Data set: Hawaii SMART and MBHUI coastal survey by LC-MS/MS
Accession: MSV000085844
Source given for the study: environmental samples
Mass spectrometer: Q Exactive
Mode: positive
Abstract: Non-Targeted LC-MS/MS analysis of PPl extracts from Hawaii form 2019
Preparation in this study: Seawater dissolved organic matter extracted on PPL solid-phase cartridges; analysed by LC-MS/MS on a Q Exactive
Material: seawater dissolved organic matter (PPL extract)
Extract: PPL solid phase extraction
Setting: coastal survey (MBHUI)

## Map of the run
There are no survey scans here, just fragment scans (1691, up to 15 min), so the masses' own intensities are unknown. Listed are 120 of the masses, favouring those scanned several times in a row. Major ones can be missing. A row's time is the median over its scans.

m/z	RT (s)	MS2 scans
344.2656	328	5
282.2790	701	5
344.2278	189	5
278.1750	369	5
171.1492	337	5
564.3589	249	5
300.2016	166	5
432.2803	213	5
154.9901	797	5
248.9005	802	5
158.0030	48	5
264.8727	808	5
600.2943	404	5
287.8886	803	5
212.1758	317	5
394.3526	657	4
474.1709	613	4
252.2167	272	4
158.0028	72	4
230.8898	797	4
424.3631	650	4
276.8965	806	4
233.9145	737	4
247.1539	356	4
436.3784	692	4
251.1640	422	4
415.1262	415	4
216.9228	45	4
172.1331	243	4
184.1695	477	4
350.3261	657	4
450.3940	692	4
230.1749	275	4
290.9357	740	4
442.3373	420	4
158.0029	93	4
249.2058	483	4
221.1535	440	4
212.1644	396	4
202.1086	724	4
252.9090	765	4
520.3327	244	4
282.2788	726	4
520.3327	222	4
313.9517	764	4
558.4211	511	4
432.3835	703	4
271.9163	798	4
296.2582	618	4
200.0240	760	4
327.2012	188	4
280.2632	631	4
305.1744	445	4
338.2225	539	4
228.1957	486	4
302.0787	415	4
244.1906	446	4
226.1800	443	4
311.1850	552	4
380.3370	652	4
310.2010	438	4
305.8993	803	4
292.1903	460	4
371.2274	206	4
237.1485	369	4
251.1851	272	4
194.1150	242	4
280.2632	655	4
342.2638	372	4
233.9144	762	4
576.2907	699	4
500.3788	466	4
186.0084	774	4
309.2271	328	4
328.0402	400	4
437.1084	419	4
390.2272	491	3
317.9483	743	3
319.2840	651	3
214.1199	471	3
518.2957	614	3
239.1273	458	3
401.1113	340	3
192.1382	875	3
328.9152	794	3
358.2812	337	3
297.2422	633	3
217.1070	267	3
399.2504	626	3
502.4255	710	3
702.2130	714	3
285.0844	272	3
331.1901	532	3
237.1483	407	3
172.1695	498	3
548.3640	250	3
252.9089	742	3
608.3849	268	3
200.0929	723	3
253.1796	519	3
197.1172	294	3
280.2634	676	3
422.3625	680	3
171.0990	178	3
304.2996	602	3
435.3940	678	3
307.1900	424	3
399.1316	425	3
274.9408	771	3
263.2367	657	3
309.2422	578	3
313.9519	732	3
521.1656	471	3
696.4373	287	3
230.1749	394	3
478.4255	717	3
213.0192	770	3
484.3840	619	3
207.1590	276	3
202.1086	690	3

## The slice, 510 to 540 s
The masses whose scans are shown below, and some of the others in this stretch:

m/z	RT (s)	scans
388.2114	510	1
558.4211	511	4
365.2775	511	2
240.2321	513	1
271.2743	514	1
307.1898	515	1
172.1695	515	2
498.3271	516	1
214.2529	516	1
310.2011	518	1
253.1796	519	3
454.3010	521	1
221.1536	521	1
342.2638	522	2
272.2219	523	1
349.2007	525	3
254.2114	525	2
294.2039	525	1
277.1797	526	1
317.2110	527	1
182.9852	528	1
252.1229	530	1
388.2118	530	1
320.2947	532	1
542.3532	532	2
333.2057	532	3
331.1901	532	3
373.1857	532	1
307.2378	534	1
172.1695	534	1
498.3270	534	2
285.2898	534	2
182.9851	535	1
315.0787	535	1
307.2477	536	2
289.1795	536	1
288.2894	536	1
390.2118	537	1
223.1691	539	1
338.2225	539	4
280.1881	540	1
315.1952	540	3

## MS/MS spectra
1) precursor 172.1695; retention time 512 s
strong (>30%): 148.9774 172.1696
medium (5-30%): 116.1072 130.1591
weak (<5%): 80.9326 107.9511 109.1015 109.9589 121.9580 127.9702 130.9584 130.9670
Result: The ion is C10H22NO+. This scan alone may not settle the call.

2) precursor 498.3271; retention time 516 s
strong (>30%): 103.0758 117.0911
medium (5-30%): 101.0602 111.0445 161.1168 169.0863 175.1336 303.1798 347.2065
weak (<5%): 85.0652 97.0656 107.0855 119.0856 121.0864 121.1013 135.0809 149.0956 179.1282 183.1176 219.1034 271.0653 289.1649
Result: Ion C23H48NO10+, likely [M+NH4]+ of C23H44O10; structure open.
Assigned peaks:
m/z 101.0602 C5H9O2+
m/z 103.0758 C5H11O2+
m/z 111.0445 C6H7O2+
m/z 117.0911 C6H13O2+
m/z 161.1168 C8H17O3+
m/z 169.0863 C9H13O3+
m/z 175.1336 C9H19O3+

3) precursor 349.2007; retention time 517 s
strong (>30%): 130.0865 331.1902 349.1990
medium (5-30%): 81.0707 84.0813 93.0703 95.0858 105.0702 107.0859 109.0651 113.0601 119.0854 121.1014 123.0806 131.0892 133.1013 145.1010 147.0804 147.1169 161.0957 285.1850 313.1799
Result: Neutral losses: 2 H2O to 313.1799, CH2O2 + H2O to 285.1850. Small ions: 147.1169 C11H15+, 145.1010 C11H13+, 133.1013 C10H13+, 130.0865 C6H12NO2+, 123.0806 C8H11O+, 121.1014 C9H13+, 119.0854 C9H11+, 113.0601 C6H9O2+, 109.0651 C7H9O+, 107.0859 C8H11+, 105.0702 C8H9+, 95.0858 C7H11+, 93.0703 C7H9+, 84.0813 C5H10N+, 81.0707 C6H9+. Possible markers: 84.0813 (lysine or pipecolate immonium).

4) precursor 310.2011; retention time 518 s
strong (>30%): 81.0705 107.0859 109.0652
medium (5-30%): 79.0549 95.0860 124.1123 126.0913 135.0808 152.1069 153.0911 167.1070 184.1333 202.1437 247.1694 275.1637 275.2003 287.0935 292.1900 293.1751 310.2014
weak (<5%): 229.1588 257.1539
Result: The ion is C17H28NO4+.
Assigned peaks:
m/z 79.0549 C6H7+
m/z 81.0705 C6H9+
m/z 95.0860 C7H11+
m/z 107.0859 C8H11+
m/z 109.0652 C7H9O+
m/z 124.1123 C8H14N+ loss of C9H14O4
m/z 126.0913 C7H12NO+ loss of C10H16O3
m/z 135.0808 C9H11O+ loss of C8H17NO3
m/z 152.1069 C9H14NO+ loss of C8H14O3
m/z 153.0911 C9H13O2+ loss of C8H15NO2
m/z 167.1070 C10H15O2+ loss of C7H13NO2
m/z 184.1333 C10H18NO2+ loss of C7H10O2
m/z 202.1437 C10H20NO3+ loss of C7H8O
m/z 229.1588 C16H21O+
m/z 247.1694 C16H23O2+ loss of CH5NO2
m/z 257.1539 C17H21O2+ loss of 2 H2O + NH3
m/z 293.1751 C17H25O4+ loss of NH3
m/z 310.2014 C17H28NO4+ precursor

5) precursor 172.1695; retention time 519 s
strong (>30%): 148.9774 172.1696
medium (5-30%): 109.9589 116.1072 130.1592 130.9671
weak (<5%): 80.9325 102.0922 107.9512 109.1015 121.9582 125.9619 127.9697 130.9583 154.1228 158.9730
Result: The ion is C10H22NO+. This scan alone may not settle the call.

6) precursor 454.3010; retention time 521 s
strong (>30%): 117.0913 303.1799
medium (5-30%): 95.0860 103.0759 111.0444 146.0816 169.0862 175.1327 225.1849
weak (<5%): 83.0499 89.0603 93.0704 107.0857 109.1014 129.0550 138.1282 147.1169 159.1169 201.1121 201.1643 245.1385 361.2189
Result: Ion C21H44NO9+, likely [M+NH4]+ of C21H40O9; structure open.
Assigned peaks:
m/z 95.0860 C7H11+
m/z 103.0759 C5H11O2+
m/z 111.0444 C6H7O2+
m/z 117.0913 C6H13O2+
m/z 169.0862 C9H13O3+
m/z 175.1327 C9H19O3+
m/z 225.1849 C14H25O2+

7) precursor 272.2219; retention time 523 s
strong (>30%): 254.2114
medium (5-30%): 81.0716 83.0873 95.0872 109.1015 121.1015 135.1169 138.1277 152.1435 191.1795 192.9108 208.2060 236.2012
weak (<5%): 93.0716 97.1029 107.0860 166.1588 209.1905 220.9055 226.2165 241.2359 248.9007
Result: Ion C15H30NO3+, likely [M+H]+ of C15H29NO3; structure open.
Ranked candidates for C15H29NO3 [M+H]+:
15-amino-15-oxopentadecanoic acid, NC(=O)CCCCCCCCCCCCCC(=O)O (in silico) (0.16)
something else (0.84)
Assigned peaks:
m/z 107.0860 C8H11+
m/z 109.1015 C8H13+ loss of C7H17NO3
m/z 121.1015 C9H13+
m/z 135.1169 C10H15+
m/z 138.1277 C9H16N+ loss of C6H14O3
m/z 152.1435 C10H18N+ loss of C5H12O3
m/z 166.1588 C11H20N+ loss of C4H10O3
m/z 191.1795 C14H23+
m/z 208.2060 C14H26N+ loss of CH2O2 + H2O
m/z 209.1905 C14H25O+ loss of CH5NO2
m/z 226.2165 C14H28NO+ loss of CH2O2
m/z 236.2012 C15H26NO+ loss of 2 H2O
m/z 254.2114 C15H28NO2+ loss of H2O

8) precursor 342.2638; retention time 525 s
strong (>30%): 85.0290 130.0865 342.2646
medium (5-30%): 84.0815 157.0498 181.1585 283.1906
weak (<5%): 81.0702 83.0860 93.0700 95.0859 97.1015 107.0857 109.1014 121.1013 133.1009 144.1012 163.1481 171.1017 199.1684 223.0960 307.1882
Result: acylcarnitine; CAR 12:1; C19H35NO4; [M+H]+. The chain is known only by its carbons and double bonds.
Assigned peaks:
m/z 84.0815 C5H10N+
m/z 85.0290 C4H5O2+
m/z 97.1015 C7H13+
m/z 130.0865 C6H12NO2+
m/z 157.0498 C7H9O4+ loss of C12H27N
m/z 181.1585 C12H21O+ loss of C7H15NO3
m/z 283.1906 C16H27O4+ loss of C3H9N
m/z 342.2646 C19H36NO4+ precursor

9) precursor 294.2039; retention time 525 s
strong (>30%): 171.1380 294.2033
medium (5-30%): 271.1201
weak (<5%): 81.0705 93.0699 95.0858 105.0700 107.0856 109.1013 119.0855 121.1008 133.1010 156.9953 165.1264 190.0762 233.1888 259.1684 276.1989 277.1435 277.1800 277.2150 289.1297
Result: Elutes with scan 7, and together they fit one molecule, C15H29NO3, as [M+H]+ there and [M+Na]+ here. So this ion is probably C15H29NNaO3+.
Assigned peaks:
m/z 81.0705 C6H9+
m/z 93.0699 C7H9+
m/z 95.0858 C7H11+ loss of C8H18NNaO3
m/z 107.0856 C8H11+
m/z 109.1013 C8H13+ loss of C7H16NNaO3
m/z 165.1264 C9H18NaO+ loss of C6H11NO2
m/z 171.1380 C10H19O2+ loss of C5H10NNaO
m/z 233.1888 C14H26NaO+ loss of CH3NO2
m/z 294.2033 C15H29NNaO3+ precursor

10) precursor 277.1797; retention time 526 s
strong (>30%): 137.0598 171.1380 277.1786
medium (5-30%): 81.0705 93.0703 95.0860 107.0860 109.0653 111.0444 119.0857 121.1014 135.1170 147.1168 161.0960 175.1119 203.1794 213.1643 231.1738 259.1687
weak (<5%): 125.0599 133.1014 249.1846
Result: The ion is C17H25O3+.
Assigned peaks:
m/z 81.0705 C6H9+ loss of C11H16O3
m/z 93.0703 C7H9+ loss of C10H16O3
m/z 95.0860 C7H11+ loss of C10H14O3
m/z 107.0860 C8H11+ loss of C9H14O3
m/z 109.0653 C7H9O+ loss of C10H16O2
m/z 111.0444 C6H7O2+ loss of C11H18O
m/z 119.0857 C9H11+ loss of C8H14O3
m/z 121.1014 C9H13+ loss of C8H12O3
m/z 125.0599 C7H9O2+ loss of C10H16O
m/z 133.1014 C10H13+ loss of C7H12O3
m/z 135.1170 C10H15+ loss of C7H10O3
m/z 137.0598 C8H9O2+ loss of C9H16O
m/z 147.1168 C11H15+ loss of C6H10O3
m/z 161.0960 C11H13O+ loss of C6H12O2
m/z 171.1380 C10H19O2+ loss of C7H6O
m/z 175.1119 C12H15O+ loss of C5H10O2
m/z 203.1794 C15H23+ loss of C2H2O3
m/z 213.1643 C16H21+ loss of CH2O2 + H2O
m/z 277.1786 C17H25O3+ precursor

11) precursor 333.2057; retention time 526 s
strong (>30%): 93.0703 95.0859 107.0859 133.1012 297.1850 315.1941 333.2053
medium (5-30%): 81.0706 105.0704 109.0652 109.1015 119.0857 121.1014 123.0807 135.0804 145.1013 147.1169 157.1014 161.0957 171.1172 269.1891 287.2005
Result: The ion is C20H29O4+.
Assigned peaks:
m/z 81.0706 C6H9+
m/z 93.0703 C7H9+
m/z 95.0859 C7H11+
m/z 105.0704 C8H9+
m/z 107.0859 C8H11+
m/z 109.0652 C7H9O+
m/z 109.1015 C8H13+
m/z 119.0857 C9H11+
m/z 121.1014 C9H13+
m/z 123.0807 C8H11O+
m/z 133.1012 C10H13+
m/z 135.0804 C9H11O+ loss of C11H18O3
m/z 145.1013 C11H13+ loss of C9H16O4
m/z 147.1169 C11H15+ loss of C9H14O4
m/z 157.1014 C12H13+ loss of C8H16O4
m/z 161.0957 C11H13O+ loss of C9H16O3
m/z 171.1172 C13H15+ loss of C7H14O4
m/z 287.2005 C19H27O2+ loss of CH2O2
m/z 297.1850 C20H25O2+ loss of 2 H2O
m/z 333.2053 C20H29O4+ precursor

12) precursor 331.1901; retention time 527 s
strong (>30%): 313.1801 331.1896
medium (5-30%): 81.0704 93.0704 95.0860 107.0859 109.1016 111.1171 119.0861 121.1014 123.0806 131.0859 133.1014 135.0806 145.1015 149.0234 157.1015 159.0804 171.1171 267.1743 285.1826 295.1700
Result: The ion is C20H27O4+.
Assigned peaks:
m/z 81.0704 C6H9+
m/z 93.0704 C7H9+
m/z 95.0860 C7H11+
m/z 107.0859 C8H11+
m/z 109.1016 C8H13+
m/z 111.1171 C8H15+
m/z 119.0861 C9H11+
m/z 121.1014 C9H13+
m/z 123.0806 C8H11O+
m/z 131.0859 C10H11+
m/z 133.1014 C10H13+ loss of C10H14O4
m/z 135.0806 C9H11O+ loss of C11H16O3
m/z 145.1015 C11H13+ loss of C9H14O4
m/z 149.0234 C8H5O3+ loss of C12H22O
m/z 157.1015 C12H13+ loss of C8H14O4
m/z 159.0804 C11H11O+ loss of C9H16O3
m/z 171.1171 C13H15+ loss of C7H12O4
m/z 267.1743 C19H23O+ loss of CH2O2 + H2O
m/z 295.1700 C20H23O2+ loss of 2 H2O
m/z 313.1801 C20H25O3+ loss of H2O
m/z 331.1896 C20H27O4+ precursor

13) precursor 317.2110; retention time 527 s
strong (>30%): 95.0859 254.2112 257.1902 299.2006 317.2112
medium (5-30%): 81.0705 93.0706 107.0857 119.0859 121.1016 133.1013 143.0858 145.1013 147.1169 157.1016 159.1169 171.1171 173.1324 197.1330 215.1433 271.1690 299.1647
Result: The ion is C20H29O3+.
Assigned peaks:
m/z 81.0705 C6H9+
m/z 93.0706 C7H9+
m/z 95.0859 C7H11+
m/z 107.0857 C8H11+
m/z 119.0859 C9H11+ loss of C11H18O3
m/z 121.1016 C9H13+ loss of C11H16O3
m/z 133.1013 C10H13+ loss of C10H16O3
m/z 143.0858 C11H11+ loss of C9H18O3
m/z 145.1013 C11H13+ loss of C9H16O3
m/z 147.1169 C11H15+ loss of C9H14O3
m/z 157.1016 C12H13+ loss of C8H16O3
m/z 159.1169 C12H15+ loss of C8H14O3
m/z 171.1171 C13H15+ loss of C7H14O3
m/z 173.1324 C13H17+ loss of C7H12O3
m/z 197.1330 C15H17+ loss of C5H12O3
m/z 215.1433 C15H19O+ loss of C5H10O2
m/z 257.1902 C18H25O+ loss of C2H4O2
m/z 271.1690 C18H23O2+ loss of C2H6O
m/z 299.2006 C20H27O2+ loss of H2O
m/z 317.2112 C20H29O3+ precursor

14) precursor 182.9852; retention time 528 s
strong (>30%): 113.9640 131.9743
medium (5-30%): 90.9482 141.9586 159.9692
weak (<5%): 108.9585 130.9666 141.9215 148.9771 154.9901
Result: Reads as inorganic or metal-containing ion.

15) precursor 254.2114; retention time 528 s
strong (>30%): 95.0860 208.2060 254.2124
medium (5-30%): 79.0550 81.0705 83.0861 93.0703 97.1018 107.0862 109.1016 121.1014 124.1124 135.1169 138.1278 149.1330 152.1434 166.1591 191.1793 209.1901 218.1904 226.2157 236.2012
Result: Elutes with scan 7, and the two masses fit one molecule, C15H29NO3, as [M+H]+ there and [M+H-H2O]+ here. So this ion is probably C15H28NO2+.
Assigned peaks:
m/z 79.0550 C6H7+ loss of C9H21NO2
m/z 81.0705 C6H9+ loss of C9H19NO2
m/z 83.0861 C6H11+ loss of C9H17NO2
m/z 93.0703 C7H9+ loss of C8H19NO2
m/z 95.0860 C7H11+ loss of C8H17NO2
m/z 97.1018 C7H13+ loss of C8H15NO2
m/z 107.0862 C8H11+ loss of C7H17NO2
m/z 109.1016 C8H13+ loss of C7H15NO2
m/z 121.1014 C9H13+ loss of C6H15NO2
m/z 124.1124 C8H14N+ loss of C7H14O2
m/z 135.1169 C10H15+ loss of C5H13NO2
m/z 138.1278 C9H16N+ loss of C6H12O2
m/z 149.1330 C11H17+ loss of C4H11NO2
m/z 152.1434 C10H18N+ loss of C5H10O2
m/z 166.1591 C11H20N+ loss of C4H8O2
m/z 191.1793 C14H23+ loss of CH5NO2
m/z 208.2060 C14H26N+ loss of CH2O2
m/z 209.1901 C14H25O+ loss of CH3NO
m/z 218.1904 C15H24N+ loss of 2 H2O
m/z 236.2012 C15H26NO+ loss of H2O
m/z 254.2124 C15H28NO2+ precursor

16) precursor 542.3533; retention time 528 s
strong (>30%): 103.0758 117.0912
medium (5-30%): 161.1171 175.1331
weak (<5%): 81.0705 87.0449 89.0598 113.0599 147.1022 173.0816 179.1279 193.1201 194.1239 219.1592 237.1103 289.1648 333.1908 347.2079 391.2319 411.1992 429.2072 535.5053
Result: Ion C25H52NO11+, likely [M+NH4]+ of C25H48O11; structure open.
Assigned peaks:
m/z 103.0758 C5H11O2+
m/z 117.0912 C6H13O2+
m/z 161.1171 C8H17O3+
m/z 175.1331 C9H19O3+

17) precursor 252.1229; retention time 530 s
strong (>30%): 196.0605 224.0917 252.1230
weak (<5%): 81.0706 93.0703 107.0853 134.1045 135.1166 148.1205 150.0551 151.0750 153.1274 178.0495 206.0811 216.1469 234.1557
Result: [M+H]+ of C13H17NO4, probably CCOC(=O)c1cc(C(=O)OCC)c(C)nc1C. Likely class: Pyridines and derivatives.
Ranked candidates for C13H17NO4 [M+H]+:
CCOC(=O)c1cc(C(=O)OCC)c(C)nc1C (0.73)
diethyl 2-ethylpyridine-3,5-dicarboxylate, CCOC(=O)c1cnc(CC)c(C(=O)OCC)c1 (0.08)
something else (0.19)
Assigned peaks:
m/z 178.0495 C9H8NO3+ loss of C4H10O
m/z 196.0605 C9H10NO4+ loss of C4H8
m/z 224.0917 C11H14NO4+ loss of C2H4
m/z 252.1230 C13H18NO4+ precursor

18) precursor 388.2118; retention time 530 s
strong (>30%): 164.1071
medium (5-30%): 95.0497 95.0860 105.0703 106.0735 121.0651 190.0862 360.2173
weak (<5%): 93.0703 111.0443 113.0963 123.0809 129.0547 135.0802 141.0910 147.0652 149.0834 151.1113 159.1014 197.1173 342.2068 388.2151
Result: The ion is C22H30NO5+.
Assigned peaks:
m/z 95.0497 C6H7O+
m/z 95.0860 C7H11+
m/z 105.0703 C8H9+
m/z 121.0651 C8H9O+
m/z 141.0910 C8H13O2+
m/z 147.0652 C6H11O4+
m/z 164.1071 C10H14NO+
m/z 190.0862 C11H12NO2+ loss of C11H18O3
m/z 342.2068 C21H28NO3+ loss of CH2O2
m/z 360.2173 C21H30NO4+ loss of CO
m/z 388.2151 C22H30NO5+ precursor

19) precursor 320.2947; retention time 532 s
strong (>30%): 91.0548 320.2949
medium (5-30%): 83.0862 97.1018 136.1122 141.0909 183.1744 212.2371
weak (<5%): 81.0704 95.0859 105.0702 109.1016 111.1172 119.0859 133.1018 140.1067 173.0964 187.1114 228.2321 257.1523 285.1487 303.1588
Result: The ion is C21H38NO+. Likely class: Benzene and substituted derivatives.
Assigned peaks:
m/z 81.0704 C6H9+
m/z 83.0862 C6H11+
m/z 91.0548 C7H7+
m/z 95.0859 C7H11+
m/z 97.1018 C7H13+
m/z 109.1016 C8H13+
m/z 111.1172 C8H15+
m/z 136.1122 C9H14N+ loss of C12H24O
m/z 183.1744 C12H23O+ loss of C9H15N
m/z 212.2371 C14H30N+ loss of C7H8O
m/z 228.2321 C14H30NO+ loss of C7H8
m/z 320.2949 C21H38NO+ precursor

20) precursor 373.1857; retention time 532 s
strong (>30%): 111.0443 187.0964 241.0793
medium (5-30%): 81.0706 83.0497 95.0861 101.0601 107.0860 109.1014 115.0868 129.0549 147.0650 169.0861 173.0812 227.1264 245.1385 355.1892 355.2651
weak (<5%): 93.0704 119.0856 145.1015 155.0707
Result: Best ion formula, uncertain: C18H29O8+. Another ion of the same compound would help confirm this.
Assigned peaks:
m/z 81.0706 C6H9+
m/z 83.0497 C5H7O+
m/z 93.0704 C7H9+
m/z 95.0861 C7H11+
m/z 101.0601 C5H9O2+
m/z 107.0860 C8H11+
m/z 109.1014 C8H13+
m/z 111.0443 C6H7O2+
m/z 119.0856 C9H11+
m/z 129.0549 C6H9O3+
m/z 145.1015 C11H13+
m/z 147.0650 C6H11O4+
m/z 155.0707 C8H11O3+
m/z 169.0861 C9H13O3+
m/z 173.0812 C8H13O4+
m/z 187.0964 C9H15O4+ loss of C9H14O4
m/z 245.1385 C12H21O5+ loss of C6H8O3

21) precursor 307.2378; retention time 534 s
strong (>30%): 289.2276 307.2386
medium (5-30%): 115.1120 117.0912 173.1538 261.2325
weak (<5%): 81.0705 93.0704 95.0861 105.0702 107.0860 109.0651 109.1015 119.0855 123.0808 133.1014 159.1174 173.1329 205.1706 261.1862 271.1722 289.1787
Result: Ion C18H31N2O2+, likely [M+H]+ of C18H30N2O2; structure open.
Assigned peaks:
m/z 115.1120 C7H15O+ loss of C11H16N2O
m/z 117.0912 C6H13O2+ loss of C12H18N2
m/z 119.0855 C9H11+ loss of C9H20N2O2
m/z 173.1538 C10H21O2+ loss of C8H10N2
m/z 261.2325 C17H29N2+ loss of CH2O2
m/z 289.2276 C18H29N2O+ loss of H2O
m/z 307.2386 C18H31N2O2+ precursor

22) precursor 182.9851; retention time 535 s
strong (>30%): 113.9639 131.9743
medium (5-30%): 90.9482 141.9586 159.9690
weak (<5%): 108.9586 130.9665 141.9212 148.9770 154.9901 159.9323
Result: Reads as inorganic or metal-containing ion.

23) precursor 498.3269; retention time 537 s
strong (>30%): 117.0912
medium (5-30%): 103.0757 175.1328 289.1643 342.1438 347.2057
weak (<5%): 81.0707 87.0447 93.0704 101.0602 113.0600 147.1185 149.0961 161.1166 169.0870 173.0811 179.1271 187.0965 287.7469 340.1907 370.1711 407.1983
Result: Ion C23H48NO10+, likely [M+NH4]+ of C23H44O10; structure open.
Assigned peaks:
m/z 103.0757 C5H11O2+
m/z 117.0912 C6H13O2+
m/z 173.0811 C8H13O4+
m/z 175.1328 C9H19O3+

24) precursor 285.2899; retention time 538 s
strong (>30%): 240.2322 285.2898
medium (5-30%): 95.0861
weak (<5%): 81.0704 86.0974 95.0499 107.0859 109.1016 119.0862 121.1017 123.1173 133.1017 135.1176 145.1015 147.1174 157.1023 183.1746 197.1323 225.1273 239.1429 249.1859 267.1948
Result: [M+H]+ of C17H36N2O; probably N-[3-(Dimethylamino)propyl]dodecanamide, CCCCCCCCCCCC(=O)NCCCN(C)C or a near isomer.
Assigned peaks:
m/z 81.0704 C6H9+
m/z 95.0861 C7H11+
m/z 109.1016 C8H13+
m/z 240.2322 C15H30NO+ loss of C2H7N
m/z 285.2898 C17H37N2O+ precursor

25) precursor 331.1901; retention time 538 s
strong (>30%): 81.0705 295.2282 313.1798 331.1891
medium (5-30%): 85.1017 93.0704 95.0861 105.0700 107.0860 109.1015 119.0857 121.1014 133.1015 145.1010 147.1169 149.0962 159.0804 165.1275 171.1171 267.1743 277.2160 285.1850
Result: Neutral losses: H2O to 313.1798, CH2O2 to 285.1850, CH2O2 + H2O to 267.1743. Small ions: 171.1171 C13H15+, 149.0962 C10H13O+, 147.1169 C11H15+, 145.1010 C11H13+, 133.1015 C10H13+, 121.1014 C9H13+, 119.0857 C9H11+, 109.1015 C8H13+, 107.0860 C8H11+, 105.0700 C8H9+, 95.0861 C7H11+, 93.0704 C7H9+, 85.1017 C6H13+, 81.0705 C6H9+.

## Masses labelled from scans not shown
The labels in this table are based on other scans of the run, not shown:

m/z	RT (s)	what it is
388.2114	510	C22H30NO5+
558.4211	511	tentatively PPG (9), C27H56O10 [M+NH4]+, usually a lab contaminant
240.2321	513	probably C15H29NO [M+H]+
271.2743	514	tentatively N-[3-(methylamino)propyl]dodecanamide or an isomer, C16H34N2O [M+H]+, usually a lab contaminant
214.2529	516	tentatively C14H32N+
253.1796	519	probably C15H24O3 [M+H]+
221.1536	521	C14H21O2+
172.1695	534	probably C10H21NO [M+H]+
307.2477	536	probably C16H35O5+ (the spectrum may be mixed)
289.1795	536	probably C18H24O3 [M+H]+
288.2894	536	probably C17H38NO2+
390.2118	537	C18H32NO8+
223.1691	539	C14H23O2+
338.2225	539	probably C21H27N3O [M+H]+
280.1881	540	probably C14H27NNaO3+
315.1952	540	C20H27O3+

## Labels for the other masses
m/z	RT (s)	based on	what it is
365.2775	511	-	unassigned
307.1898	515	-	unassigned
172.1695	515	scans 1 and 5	probably C10H22NO+
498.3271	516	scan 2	probably C23H44O10 [M+NH4]+
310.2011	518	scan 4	C17H28NO4+
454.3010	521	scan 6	probably C21H40O9 [M+NH4]+
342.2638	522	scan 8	CAR 12:1, C19H35NO4 [M+H]+
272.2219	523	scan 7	probably C15H29NO3 [M+H]+
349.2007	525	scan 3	unassigned
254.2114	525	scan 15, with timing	probably [M+H-H2O]+ of the molecule that gives 272.2219 (C15H29NO3)
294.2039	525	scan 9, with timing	probably [M+Na]+ of the molecule that gives 272.2219 (C15H29NO3)
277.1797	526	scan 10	C17H25O3+
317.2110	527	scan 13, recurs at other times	C20H29O3+ (perhaps background, or a peak's tail)
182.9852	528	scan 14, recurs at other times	probably an inorganic or metal-containing ion (perhaps background, or a peak's tail)
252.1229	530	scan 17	likely CCOC(=O)c1cc(C(=O)OCC)c(C)nc1C, C13H17NO4 [M+H]+
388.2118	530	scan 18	C22H30NO5+
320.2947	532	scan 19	C21H38NO+
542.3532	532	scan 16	probably C25H48O11 [M+NH4]+
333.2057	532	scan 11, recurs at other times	C20H29O4+ (perhaps background, or a peak's tail)
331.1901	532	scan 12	C20H27O4+
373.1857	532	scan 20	tentatively C18H29O8+
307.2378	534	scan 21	probably C18H30N2O2 [M+H]+
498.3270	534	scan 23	probably C23H44O10 [M+NH4]+
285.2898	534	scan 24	likely N-[3-(Dimethylamino)propyl]dodecanamide or an isomer, C17H36N2O [M+H]+, usually a lab contaminant
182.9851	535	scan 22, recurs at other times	probably an inorganic or metal-containing ion (perhaps background, or a peak's tail)
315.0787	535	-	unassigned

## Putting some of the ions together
- At 523 s, 3 masses probably come from one molecule, C15H29NO3: 272.2219 [M+H]+, 294.2039 [M+Na]+ and 254.2114 [M+H-H2O]+.